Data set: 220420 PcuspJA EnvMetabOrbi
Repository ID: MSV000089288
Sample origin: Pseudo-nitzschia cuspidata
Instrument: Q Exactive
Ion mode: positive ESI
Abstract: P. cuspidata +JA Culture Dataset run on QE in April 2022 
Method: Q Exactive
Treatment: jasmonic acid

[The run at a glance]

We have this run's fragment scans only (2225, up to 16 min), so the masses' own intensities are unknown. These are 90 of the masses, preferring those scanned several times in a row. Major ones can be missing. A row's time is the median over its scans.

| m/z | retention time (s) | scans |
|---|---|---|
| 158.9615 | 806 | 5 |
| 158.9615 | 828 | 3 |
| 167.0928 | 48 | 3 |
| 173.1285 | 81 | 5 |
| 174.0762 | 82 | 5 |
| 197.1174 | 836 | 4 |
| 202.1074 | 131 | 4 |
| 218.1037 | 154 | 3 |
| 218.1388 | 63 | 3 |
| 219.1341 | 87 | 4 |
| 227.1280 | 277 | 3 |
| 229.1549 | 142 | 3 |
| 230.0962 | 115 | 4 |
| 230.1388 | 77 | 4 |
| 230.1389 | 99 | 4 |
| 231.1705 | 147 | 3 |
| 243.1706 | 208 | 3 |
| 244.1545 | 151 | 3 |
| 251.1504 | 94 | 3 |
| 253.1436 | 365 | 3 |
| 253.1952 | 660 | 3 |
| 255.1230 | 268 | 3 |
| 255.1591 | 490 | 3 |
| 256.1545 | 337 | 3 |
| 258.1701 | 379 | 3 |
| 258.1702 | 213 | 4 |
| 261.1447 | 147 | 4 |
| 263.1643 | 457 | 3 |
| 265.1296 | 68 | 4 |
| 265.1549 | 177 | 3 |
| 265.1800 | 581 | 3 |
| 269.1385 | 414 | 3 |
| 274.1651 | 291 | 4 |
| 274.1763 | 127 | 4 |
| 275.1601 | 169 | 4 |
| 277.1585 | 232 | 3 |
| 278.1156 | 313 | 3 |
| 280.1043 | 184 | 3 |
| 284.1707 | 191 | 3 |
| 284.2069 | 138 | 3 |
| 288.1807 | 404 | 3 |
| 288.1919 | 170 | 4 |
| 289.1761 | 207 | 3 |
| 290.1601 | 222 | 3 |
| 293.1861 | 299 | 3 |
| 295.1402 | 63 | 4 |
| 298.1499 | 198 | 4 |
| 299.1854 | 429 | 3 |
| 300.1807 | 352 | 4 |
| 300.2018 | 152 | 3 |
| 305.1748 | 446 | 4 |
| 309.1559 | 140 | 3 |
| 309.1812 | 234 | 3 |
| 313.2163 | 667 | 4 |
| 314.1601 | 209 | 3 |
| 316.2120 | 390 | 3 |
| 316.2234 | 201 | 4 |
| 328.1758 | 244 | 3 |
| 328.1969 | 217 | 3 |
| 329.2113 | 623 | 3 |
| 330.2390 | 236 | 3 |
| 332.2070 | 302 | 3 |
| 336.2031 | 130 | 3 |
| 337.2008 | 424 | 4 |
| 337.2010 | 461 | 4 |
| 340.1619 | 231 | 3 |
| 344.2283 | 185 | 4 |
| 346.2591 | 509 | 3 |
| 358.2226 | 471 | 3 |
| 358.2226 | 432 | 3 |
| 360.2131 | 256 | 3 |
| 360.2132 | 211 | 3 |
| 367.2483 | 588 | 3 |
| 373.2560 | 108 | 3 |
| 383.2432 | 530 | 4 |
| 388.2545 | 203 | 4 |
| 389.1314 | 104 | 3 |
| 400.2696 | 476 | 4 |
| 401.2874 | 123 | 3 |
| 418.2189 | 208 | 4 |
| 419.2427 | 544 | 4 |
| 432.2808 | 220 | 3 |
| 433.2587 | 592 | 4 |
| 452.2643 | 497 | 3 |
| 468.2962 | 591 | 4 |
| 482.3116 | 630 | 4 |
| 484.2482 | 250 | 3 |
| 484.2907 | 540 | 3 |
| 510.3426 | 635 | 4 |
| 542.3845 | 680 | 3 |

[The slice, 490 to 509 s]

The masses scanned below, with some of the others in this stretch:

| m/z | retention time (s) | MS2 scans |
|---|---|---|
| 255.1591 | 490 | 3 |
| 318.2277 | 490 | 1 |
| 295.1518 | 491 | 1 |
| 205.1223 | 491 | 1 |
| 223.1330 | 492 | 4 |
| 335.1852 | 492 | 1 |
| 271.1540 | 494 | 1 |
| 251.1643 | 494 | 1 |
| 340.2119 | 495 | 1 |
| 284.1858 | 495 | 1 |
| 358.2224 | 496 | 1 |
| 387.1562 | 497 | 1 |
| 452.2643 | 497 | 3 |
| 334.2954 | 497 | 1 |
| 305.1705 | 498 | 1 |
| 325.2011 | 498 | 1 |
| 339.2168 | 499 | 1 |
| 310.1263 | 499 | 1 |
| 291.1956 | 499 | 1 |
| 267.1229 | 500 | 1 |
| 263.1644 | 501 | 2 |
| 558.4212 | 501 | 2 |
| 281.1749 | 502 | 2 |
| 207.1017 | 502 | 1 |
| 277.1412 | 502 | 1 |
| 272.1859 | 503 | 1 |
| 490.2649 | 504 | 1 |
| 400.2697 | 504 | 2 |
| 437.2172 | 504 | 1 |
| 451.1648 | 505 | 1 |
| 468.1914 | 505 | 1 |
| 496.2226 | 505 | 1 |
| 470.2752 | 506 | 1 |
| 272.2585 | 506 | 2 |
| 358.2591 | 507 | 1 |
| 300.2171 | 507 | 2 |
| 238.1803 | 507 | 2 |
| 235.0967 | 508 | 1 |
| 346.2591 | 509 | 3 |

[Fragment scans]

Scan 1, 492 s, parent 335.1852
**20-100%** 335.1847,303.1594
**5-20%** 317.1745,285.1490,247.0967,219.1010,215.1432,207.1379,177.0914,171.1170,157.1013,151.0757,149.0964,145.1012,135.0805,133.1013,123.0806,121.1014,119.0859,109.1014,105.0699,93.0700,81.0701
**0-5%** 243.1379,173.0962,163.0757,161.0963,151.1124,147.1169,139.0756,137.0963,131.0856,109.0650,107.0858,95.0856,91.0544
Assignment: Composition C19H27O5+; not identified further. Confidence 1.00.
Peaks: 81.0701 C6H9+; 91.0544 C7H7+; 93.0700 C7H9+; 95.0856 C7H11+; 105.0699 C8H9+; 107.0858 C8H11+; 109.0650 C7H9O+; 109.1014 C8H13+; 119.0859 C9H11+; 135.0805 C9H11O+; 137.0963 C9H13O+; 139.0756 C8H11O2+; 145.1012 C11H13+; 147.1169 C11H15+; 149.0964 C10H13O+; 151.0757 C9H11O2+; 151.1124 C10H15O+; 157.1013 C12H13+; 161.0963 C11H13O+; 163.0757 C10H11O2+; 171.1170 C13H15+; 173.0962 C12H13O+; 177.0914 C11H13O2+; 207.1379 C13H19O2+; 215.1432 C15H19O+; 219.1010 C13H15O3+; 243.1379 C16H19O2+ loss of C3H8O3; 247.0967 C14H15O4+ loss of C5H12O; 285.1490 C18H21O3+; 303.1594 C18H23O4+ loss of CH4O; 317.1745 C19H25O4+ loss of H2O; 335.1847 C19H27O5+ (precursor)

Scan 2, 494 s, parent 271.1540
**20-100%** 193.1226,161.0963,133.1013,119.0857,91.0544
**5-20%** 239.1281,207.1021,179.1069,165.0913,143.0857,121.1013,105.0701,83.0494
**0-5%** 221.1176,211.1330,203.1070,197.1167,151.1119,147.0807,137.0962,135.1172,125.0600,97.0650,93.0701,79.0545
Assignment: Composition C14H23O5+; not identified further. Confidence 1.00.
Peaks: 83.0494 C5H7O+; 91.0544 C7H7+; 93.0701 C7H9+; 97.0650 C6H9O+; 105.0701 C8H9+; 119.0857 C9H11+; 125.0600 C7H9O2+; 143.0857 C11H11+; 147.0807 C10H11O+; 151.1119 C10H15O+; 161.0963 C11H13O+; 165.0913 C10H13O2+; 179.1069 C11H15O2+ loss of C3H8O3; 193.1226 C12H17O2+ loss of C2H6O3; 207.1021 C12H15O3+; 221.1176 C13H17O3+; 239.1281 C13H19O4+ loss of CH4O

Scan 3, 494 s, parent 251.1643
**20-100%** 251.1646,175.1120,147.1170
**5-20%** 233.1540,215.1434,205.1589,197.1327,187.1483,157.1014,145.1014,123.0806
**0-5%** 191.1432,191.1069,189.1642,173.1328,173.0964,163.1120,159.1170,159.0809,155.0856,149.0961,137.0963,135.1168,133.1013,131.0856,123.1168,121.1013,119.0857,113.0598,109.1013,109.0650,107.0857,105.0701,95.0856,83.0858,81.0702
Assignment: Likely formula C15H22O3 ([M+H]+, ion C15H23O3+). Confidence 0.93.
Peaks: 81.0702 C6H9+; 83.0858 C6H11+; 95.0856 C7H11+; 105.0701 C8H9+; 107.0857 C8H11+; 109.0650 C7H9O+; 109.1013 C8H13+; 113.0598 C6H9O2+; 119.0857 C9H11+; 123.1168 C9H15+; 135.1168 C10H15+; 137.0963 C9H13O+; 145.1014 C11H13+; 147.1170 C11H15+; 149.0961 C10H13O+; 155.0856 C12H11+; 157.1014 C12H13+; 159.1170 C12H15+ loss of C3H8O3; 163.1120 C11H15O+ loss of C4H8O2; 173.0964 C12H13O+; 173.1328 C13H17+ loss of C2H6O3; 175.1120 C12H15O+ loss of C3H8O2; 187.1483 C14H19+ loss of CH2O2 + H2O; 189.1642 C14H21+ loss of CH2O3; 191.1069 C12H15O2+ loss of C3H8O; 191.1432 C13H19O+ loss of C2H4O2; 197.1327 C15H17+ loss of 3 H2O; 205.1589 C14H21O+ loss of CH2O2; 215.1434 C15H19O+ loss of 2 H2O; 233.1540 C15H21O2+ loss of H2O; 251.1646 C15H23O3+ (precursor)

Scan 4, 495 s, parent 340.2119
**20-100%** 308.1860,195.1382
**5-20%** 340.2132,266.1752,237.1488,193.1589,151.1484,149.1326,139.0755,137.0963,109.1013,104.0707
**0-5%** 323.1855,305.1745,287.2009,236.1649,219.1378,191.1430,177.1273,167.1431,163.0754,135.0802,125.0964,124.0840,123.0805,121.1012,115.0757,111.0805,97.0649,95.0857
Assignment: Likely formula C18H29NO5 ([M+H]+, ion C18H30NO5+). Confidence 0.96.
Peaks: 104.0707 C4H10NO2+; 109.1013 C8H13+; 115.0757 C6H11O2+; 137.0963 C9H13O+; 139.0755 C8H11O2+; 149.1326 C11H17+; 151.1484 C11H19+; 167.1431 C11H19O+; 177.1273 C12H17O+; 193.1589 C13H21O+; 195.1382 C12H19O2+; 237.1488 C14H21O3+; 266.1752 C15H24NO3+ loss of C3H6O2; 308.1860 C17H26NO4+ loss of CH4O; 340.2132 C18H30NO5+ (precursor)

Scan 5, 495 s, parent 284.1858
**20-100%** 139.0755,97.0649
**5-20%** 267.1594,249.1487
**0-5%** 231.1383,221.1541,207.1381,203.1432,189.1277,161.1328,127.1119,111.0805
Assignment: Composition C15H26NO4+; not identified further. Confidence 1.00.
Peaks: 97.0649 C6H9O+; 139.0755 C8H11O2+; 203.1432 C14H19O+; 207.1381 C13H19O2+ loss of C2H7NO2; 249.1487 C15H21O3+ loss of H2O + NH3; 267.1594 C15H23O4+ loss of NH3

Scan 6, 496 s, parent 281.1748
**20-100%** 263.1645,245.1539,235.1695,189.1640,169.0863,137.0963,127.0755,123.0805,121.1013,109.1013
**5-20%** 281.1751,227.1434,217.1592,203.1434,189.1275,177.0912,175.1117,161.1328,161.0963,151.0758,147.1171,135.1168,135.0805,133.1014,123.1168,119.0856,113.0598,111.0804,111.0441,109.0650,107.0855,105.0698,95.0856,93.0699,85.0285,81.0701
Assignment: Composition C16H25O4+; not identified further. Confidence 1.00.
Peaks: 81.0701 C6H9+; 85.0285 C4H5O2+; 93.0699 C7H9+; 95.0856 C7H11+; 105.0698 C8H9+; 107.0855 C8H11+; 109.0650 C7H9O+; 109.1013 C8H13+; 111.0441 C6H7O2+; 111.0804 C7H11O+; 113.0598 C6H9O2+; 119.0856 C9H11+; 123.1168 C9H15+; 127.0755 C7H11O2+; 135.0805 C9H11O+; 135.1168 C10H15+; 137.0963 C9H13O+; 147.1171 C11H15+; 151.0758 C9H11O2+; 161.0963 C11H13O+; 161.1328 C12H17+; 169.0863 C9H13O3+; 175.1117 C12H15O+; 177.0912 C11H13O2+; 189.1275 C13H17O+ loss of C3H8O3; 189.1640 C14H21+ loss of C2H4O4; 203.1434 C14H19O+ loss of C2H6O3; 217.1592 C15H21O+ loss of CH2O2 + H2O; 227.1434 C16H19O+ loss of 3 H2O; 235.1695 C15H23O2+ loss of CH2O2; 245.1539 C16H21O2+ loss of 2 H2O; 263.1645 C16H23O3+ loss of H2O; 281.1751 C16H25O4+ (precursor)

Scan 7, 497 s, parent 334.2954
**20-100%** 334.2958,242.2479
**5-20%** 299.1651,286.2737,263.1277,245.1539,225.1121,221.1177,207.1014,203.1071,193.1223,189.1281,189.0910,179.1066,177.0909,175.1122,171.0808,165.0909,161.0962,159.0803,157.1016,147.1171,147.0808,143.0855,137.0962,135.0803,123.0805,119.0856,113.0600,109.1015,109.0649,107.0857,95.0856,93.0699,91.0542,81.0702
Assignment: Best ion formula, uncertain: C18H40NO4+. Confidence 0.54.
Peaks: 81.0702 C6H9+; 91.0542 C7H7+; 93.0699 C7H9+; 95.0856 C7H11+; 107.0857 C8H11+; 109.0649 C7H9O+; 109.1015 C8H13+; 113.0600 C6H9O2+; 119.0856 C9H11+; 135.0803 C9H11O+; 137.0962 C9H13O+; 147.1171 C11H15+; 242.2479 C15H32NO+ loss of C3H8O3; 286.2737 C17H36NO2+ loss of CH4O2; 334.2958 C18H40NO4+ (precursor)

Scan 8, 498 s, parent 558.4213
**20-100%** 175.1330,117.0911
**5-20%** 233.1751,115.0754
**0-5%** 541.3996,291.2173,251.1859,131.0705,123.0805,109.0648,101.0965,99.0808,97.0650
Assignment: [M+NH4]+ of C27H56O10; best candidate, uncertain: PPG (9), CC(O)COC(C)COC(C)COC(C)COC(C)COC(C)COC(C)COC(C)COC(C)CO. Confidence 0.66.
Peaks: 97.0650 C6H9O+; 99.0808 C6H11O+; 115.0754 C6H11O2+; 117.0911 C6H13O2+; 175.1330 C9H19O3+; 233.1751 C12H25O4+
Chance of each structure for C27H56O10 [M+NH4]+: PPG (9), CC(O)COC(C)COC(C)COC(C)COC(C)COC(C)COC(C)COC(C)COC(C)CO: 0.66; other: 0.34

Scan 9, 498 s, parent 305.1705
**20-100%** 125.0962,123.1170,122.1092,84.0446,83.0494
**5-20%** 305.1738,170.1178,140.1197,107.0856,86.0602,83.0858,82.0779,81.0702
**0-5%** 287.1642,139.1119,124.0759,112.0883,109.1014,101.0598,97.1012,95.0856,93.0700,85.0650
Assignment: Tentative formulas, best first: C13H25N2O6+ 0.89. The first would be C13H24N2O6 as [M+H]+. Under C13H25N2O6+: fragments: 170.1178 C9H16NO2+, 139.1119 C9H15O+, 125.0962 C8H13O+, 123.1170 C9H15+, 107.0856 C8H11+, 95.0856 C7H11+, 86.0602 C4H8NO+, 85.0650 C5H9O+, 84.0446 C4H6NO+, 83.0858 C6H11+, 83.0494 C5H7O+, 81.0702 C6H9+. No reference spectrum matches.

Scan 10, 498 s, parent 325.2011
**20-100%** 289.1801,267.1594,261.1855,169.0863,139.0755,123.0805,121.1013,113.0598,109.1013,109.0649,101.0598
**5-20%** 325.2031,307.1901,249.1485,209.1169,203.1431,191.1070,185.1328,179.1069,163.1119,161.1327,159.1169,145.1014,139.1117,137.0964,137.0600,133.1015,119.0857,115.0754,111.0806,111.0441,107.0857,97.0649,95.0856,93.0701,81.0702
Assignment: Composition C18H29O5+; not identified further. Confidence 0.99.
Peaks: 81.0702 C6H9+; 93.0701 C7H9+; 95.0856 C7H11+; 97.0649 C6H9O+; 101.0598 C5H9O2+; 107.0857 C8H11+; 109.0649 C7H9O+; 109.1013 C8H13+; 111.0441 C6H7O2+; 111.0806 C7H11O+; 113.0598 C6H9O2+; 115.0754 C6H11O2+; 119.0857 C9H11+; 137.0600 C8H9O2+; 137.0964 C9H13O+; 139.0755 C8H11O2+; 139.1117 C9H15O+; 145.1014 C11H13+; 159.1169 C12H15+; 161.1327 C12H17+; 163.1119 C11H15O+; 169.0863 C9H13O3+; 179.1069 C11H15O2+; 191.1070 C12H15O2+; 203.1431 C14H19O+; 209.1169 C12H17O3+; 249.1485 C15H21O3+ loss of C3H8O2; 261.1855 C17H25O2+ loss of CH2O2 + H2O; 267.1594 C15H23O4+ loss of C3H6O; 289.1801 C18H25O3+ loss of 2 H2O; 307.1901 C18H27O4+ loss of H2O; 325.2031 C18H29O5+ (precursor)

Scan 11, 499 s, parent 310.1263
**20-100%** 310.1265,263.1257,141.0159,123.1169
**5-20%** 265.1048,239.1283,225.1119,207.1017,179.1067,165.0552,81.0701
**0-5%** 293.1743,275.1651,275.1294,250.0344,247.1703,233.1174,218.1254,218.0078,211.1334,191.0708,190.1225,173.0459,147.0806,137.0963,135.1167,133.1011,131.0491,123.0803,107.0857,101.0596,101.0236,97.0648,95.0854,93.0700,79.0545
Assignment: Best ion formula, uncertain: C13H21NNaO6+. Confidence 0.62.
Peaks: 81.0701 C6H9+; 95.0854 C7H11+; 123.1169 C9H15+; 131.0491 C9H7O+; 141.0159 C4H6NaO4+; 165.0552 C9H9O3+; 179.1067 C11H15O2+; 207.1017 C12H15O3+; 225.1119 C12H17O4+ loss of CH4NNaO2; 239.1283 C13H19O4+ loss of H2NNaO2; 265.1048 C12H18NaO5+ loss of CH3NO; 310.1265 C13H21NNaO6+ (precursor)

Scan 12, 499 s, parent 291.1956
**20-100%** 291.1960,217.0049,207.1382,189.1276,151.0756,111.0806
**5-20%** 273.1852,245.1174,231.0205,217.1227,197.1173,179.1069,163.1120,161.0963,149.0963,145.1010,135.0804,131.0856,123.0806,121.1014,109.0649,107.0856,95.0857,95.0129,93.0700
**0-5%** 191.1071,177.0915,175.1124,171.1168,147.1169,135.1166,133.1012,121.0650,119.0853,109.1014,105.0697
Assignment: Composition C18H27O3+; not identified further. Confidence 0.99.
Peaks: 93.0700 C7H9+; 95.0129 C5H3O2+; 95.0857 C7H11+; 107.0856 C8H11+; 109.0649 C7H9O+; 111.0806 C7H11O+; 119.0853 C9H11+; 121.0650 C8H9O+; 135.0804 C9H11O+; 135.1166 C10H15+; 145.1010 C11H13+; 147.1169 C11H15+; 149.0963 C10H13O+; 151.0756 C9H11O2+; 161.0963 C11H13O+; 163.1120 C11H15O+; 177.0915 C11H13O2+; 179.1069 C11H15O2+; 189.1276 C13H17O+; 191.1071 C12H15O2+; 197.1173 C11H17O3+ loss of C7H10; 207.1382 C13H19O2+ loss of C5H8O; 217.1227 C14H17O2+ loss of C4H10O; 273.1852 C18H25O2+ loss of H2O; 291.1960 C18H27O3+ (precursor)

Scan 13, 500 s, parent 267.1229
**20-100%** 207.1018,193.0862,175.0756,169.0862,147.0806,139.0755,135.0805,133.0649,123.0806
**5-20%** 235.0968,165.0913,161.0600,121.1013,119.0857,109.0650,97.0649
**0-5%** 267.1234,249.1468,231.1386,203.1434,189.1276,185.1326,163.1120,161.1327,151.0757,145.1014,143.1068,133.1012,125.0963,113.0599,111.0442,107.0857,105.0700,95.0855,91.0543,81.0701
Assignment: Composition C14H19O5+; not identified further. Confidence 1.00.
Peaks: 97.0649 C6H9O+; 105.0700 C8H9+; 109.0650 C7H9O+; 119.0857 C9H11+; 133.0649 C9H9O+; 135.0805 C9H11O+; 139.0755 C8H11O2+; 147.0806 C10H11O+; 161.0600 C10H9O2+; 163.1120 C11H15O+; 165.0913 C10H13O2+; 169.0862 C9H13O3+ loss of C5H6O2; 175.0756 C11H11O2+ loss of C3H8O3; 193.0862 C11H13O3+ loss of C3H6O2; 207.1018 C12H15O3+ loss of C2H4O2; 235.0968 C13H15O4+ loss of CH4O; 267.1234 C14H19O5+ (precursor)

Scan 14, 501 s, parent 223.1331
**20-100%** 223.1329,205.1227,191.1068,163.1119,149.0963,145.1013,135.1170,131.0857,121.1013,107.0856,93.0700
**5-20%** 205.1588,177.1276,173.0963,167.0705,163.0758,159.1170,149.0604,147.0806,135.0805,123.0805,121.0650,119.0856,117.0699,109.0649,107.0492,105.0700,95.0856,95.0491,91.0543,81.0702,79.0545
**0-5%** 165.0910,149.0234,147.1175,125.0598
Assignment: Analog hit: Methyl jasmonate | CCC=CCC1C(=O)CCC1CC(=O)OC | [M+H]+ | delta -2.0157 | -H2. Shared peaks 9, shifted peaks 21. That gives C13H18O3 ([M+H]+). Likely change: two fewer hydrogens (one more ring or double bond). The link is tentative.
Peaks: 79.0545 C6H7+; 81.0702 C6H9+; 91.0543 C7H7+; 93.0700 C7H9+; 95.0491 C6H7O+; 95.0856 C7H11+; 105.0700 C8H9+; 107.0492 C7H7O+; 107.0856 C8H11+; 109.0649 C7H9O+; 117.0699 C9H9+; 119.0856 C9H11+; 121.0650 C8H9O+; 145.1013 C11H13+ loss of C2H6O3; 147.0806 C10H11O+ loss of C3H8O2; 147.1175 C11H15+ loss of C2H4O3; 149.0604 C9H9O2+ loss of C4H10O; 149.0963 C10H13O+ loss of C3H6O2; 159.1170 C12H15+ loss of CH2O2 + H2O; 163.0758 C10H11O2+ loss of C3H8O; 163.1119 C11H15O+ loss of C2H4O2; 165.0910 C10H13O2+ loss of C3H6O; 167.0705 C9H11O3+ loss of C4H8; 173.0963 C12H13O+; 191.1068 C12H15O2+ loss of CH4O; 205.1227 C13H17O2+ loss of H2O; 223.1329 C13H19O3+ (precursor)

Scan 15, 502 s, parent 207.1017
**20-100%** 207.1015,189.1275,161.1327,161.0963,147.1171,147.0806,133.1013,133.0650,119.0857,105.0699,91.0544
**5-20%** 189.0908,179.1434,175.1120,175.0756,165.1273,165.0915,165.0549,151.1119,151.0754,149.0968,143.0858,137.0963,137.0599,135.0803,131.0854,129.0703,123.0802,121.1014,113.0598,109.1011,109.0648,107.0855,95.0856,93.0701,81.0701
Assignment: Composition C12H15O3+; not identified further. Confidence 1.00.
Peaks: 81.0701 C6H9+; 91.0544 C7H7+; 93.0701 C7H9+; 95.0856 C7H11+; 105.0699 C8H9+; 107.0855 C8H11+; 109.0648 C7H9O+ loss of C5H6O2; 109.1011 C8H13+ loss of C4H2O3; 113.0598 C6H9O2+ loss of C6H6O; 119.0857 C9H11+ loss of C3H4O3; 129.0703 C10H9+ loss of C2H6O3; 133.0650 C9H9O+ loss of C3H6O2; 135.0803 C9H11O+ loss of C3H4O2; 137.0599 C8H9O2+ loss of C4H6O; 137.0963 C9H13O+ loss of C3H2O2; 143.0858 C11H11+ loss of CH2O2 + H2O; 147.0806 C10H11O+ loss of C2H4O2; 149.0968 C10H13O+ loss of C2H2O2; 151.0754 C9H11O2+ loss of C3H4O; 151.1119 C10H15O+ loss of C2O2; 161.0963 C11H13O+ loss of CH2O2; 165.0549 C9H9O3+ loss of C3H6; 165.0915 C10H13O2+ loss of C2H2O; 175.0756 C11H11O2+ loss of CH4O; 189.0908 C12H13O2+ loss of H2O; 207.1015 C12H15O3+ (precursor)

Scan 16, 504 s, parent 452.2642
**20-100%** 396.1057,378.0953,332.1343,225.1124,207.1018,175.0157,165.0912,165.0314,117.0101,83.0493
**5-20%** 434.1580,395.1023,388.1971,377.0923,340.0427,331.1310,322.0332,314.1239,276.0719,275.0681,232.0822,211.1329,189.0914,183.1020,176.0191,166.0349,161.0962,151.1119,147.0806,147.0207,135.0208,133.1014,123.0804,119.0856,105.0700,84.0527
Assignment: Likely formula C24H34O7 ([M+NH4]+, ion C24H38NO7+). Much of the strong signal is not assigned to this ion.

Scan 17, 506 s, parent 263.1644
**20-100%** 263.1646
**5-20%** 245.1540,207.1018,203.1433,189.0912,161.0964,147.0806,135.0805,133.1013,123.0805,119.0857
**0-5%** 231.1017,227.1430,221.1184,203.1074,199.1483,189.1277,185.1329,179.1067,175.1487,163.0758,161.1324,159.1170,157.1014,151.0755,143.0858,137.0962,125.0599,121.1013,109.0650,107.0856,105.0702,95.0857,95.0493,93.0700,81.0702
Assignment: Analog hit: Terrecyclic Acid | C=C1C(=O)CC2C3CCC(C(=O)O)C12CC3(C)C | [M+H]+ | delta +14.0157 | +CH2. (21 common, 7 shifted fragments) Likely C16H22O3, observed as [M+H]+. The scaffold is a hypothesis.
Peaks: 93.0700 C7H9+; 95.0857 C7H11+; 105.0702 C8H9+; 107.0856 C8H11+; 109.0650 C7H9O+; 119.0857 C9H11+; 137.0962 C9H13O+; 143.0858 C11H11+; 147.0806 C10H11O+; 151.0755 C9H11O2+; 157.1014 C12H13+; 159.1170 C12H15+; 161.0964 C11H13O+; 161.1324 C12H17+; 175.1487 C13H19+ loss of C3H4O3; 179.1067 C11H15O2+ loss of C5H8O; 185.1329 C14H17+ loss of C2H6O3; 189.0912 C12H13O2+ loss of C4H10O; 189.1277 C13H17O+ loss of C3H6O2; 199.1483 C15H19+ loss of CH2O2 + H2O; 203.1433 C14H19O+ loss of C2H4O2; 207.1018 C12H15O3+ loss of C4H8; 227.1430 C16H19O+ loss of 2 H2O; 245.1540 C16H21O2+ loss of H2O; 263.1646 C16H23O3+ (precursor)

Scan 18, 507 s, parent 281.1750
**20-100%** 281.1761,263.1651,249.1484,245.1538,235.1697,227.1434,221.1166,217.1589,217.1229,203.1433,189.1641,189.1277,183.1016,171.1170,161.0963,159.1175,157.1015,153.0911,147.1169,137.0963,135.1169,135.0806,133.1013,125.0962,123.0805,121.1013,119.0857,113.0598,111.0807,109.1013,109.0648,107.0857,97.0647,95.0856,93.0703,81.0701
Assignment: Composition C16H25O4+; not identified further. Confidence 1.00.
Peaks: 81.0701 C6H9+; 93.0703 C7H9+; 95.0856 C7H11+; 97.0647 C6H9O+; 107.0857 C8H11+; 109.0648 C7H9O+; 109.1013 C8H13+; 111.0807 C7H11O+; 113.0598 C6H9O2+; 119.0857 C9H11+; 125.0962 C8H13O+; 135.0806 C9H11O+; 135.1169 C10H15+; 137.0963 C9H13O+; 147.1169 C11H15+; 153.0911 C9H13O2+; 159.1175 C12H15+; 161.0963 C11H13O+; 171.1170 C13H15+; 183.1016 C10H15O3+ loss of C6H10O; 189.1277 C13H17O+ loss of C3H8O3; 189.1641 C14H21+ loss of C2H4O4; 203.1433 C14H19O+ loss of C2H6O3; 217.1229 C14H17O2+; 217.1589 C15H21O+ loss of CH2O2 + H2O; 221.1166 C13H17O3+ loss of C3H8O; 227.1434 C16H19O+ loss of 3 H2O; 235.1697 C15H23O2+ loss of CH2O2; 245.1538 C16H21O2+ loss of 2 H2O; 249.1484 C15H21O3+ loss of CH4O; 263.1651 C16H23O3+ loss of H2O; 281.1761 C16H25O4+ (precursor)

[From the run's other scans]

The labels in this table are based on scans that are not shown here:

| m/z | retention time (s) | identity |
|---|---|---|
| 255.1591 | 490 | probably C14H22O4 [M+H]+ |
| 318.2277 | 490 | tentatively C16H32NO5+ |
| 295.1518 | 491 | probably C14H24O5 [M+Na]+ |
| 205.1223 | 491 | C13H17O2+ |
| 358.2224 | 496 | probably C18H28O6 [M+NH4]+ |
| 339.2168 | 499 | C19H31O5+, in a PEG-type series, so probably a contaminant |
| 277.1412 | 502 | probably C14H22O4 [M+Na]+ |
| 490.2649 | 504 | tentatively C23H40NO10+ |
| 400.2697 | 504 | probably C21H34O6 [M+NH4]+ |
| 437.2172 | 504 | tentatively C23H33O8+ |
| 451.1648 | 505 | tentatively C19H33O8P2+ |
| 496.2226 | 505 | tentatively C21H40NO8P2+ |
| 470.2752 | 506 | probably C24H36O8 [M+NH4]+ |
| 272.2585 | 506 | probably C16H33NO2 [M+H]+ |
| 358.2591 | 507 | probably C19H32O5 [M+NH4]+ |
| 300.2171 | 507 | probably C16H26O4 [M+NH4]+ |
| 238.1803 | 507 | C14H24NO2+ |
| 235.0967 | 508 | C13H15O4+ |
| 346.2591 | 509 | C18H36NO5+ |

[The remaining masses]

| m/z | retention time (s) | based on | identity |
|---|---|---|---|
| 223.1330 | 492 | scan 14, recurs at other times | probably C13H18O3 [M+H]+ (perhaps background, or a peak's tail) |
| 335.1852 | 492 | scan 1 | C19H27O5+ |
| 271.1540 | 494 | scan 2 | C14H23O5+ |
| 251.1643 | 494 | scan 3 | probably C15H22O3 [M+H]+, in a PEG-type series, so probably a contaminant |
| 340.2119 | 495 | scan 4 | probably C18H29NO5 [M+H]+ |
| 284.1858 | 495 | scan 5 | C15H26NO4+ |
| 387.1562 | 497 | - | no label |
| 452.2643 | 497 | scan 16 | probably C24H34O7 [M+NH4]+ (the spectrum may be mixed) |
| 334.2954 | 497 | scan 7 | tentatively C18H40NO4+ |
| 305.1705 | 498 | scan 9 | no label |
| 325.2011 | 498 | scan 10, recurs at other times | C18H29O5+ (perhaps background, or a peak's tail) |
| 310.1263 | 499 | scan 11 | tentatively C13H21NNaO6+ |
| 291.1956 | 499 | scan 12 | C18H27O3+ |
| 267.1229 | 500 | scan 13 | C14H19O5+ |
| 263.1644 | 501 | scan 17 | probably C16H22O3 [M+H]+ |
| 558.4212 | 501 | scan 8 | tentatively PPG (9), C27H56O10 [M+NH4]+, usually a lab contaminant |
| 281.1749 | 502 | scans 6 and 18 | C16H25O4+ |
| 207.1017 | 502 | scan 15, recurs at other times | C12H15O3+ (perhaps background, or a peak's tail) |
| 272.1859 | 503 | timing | probably [M+NH4]+ of the molecule that gives 277.1412 (C14H22O4) |
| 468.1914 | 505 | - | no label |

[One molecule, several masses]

- At 502 s, 2 masses probably come from one molecule, C14H22O4: 277.1412 [M+Na]+ and 272.1859 [M+NH4]+.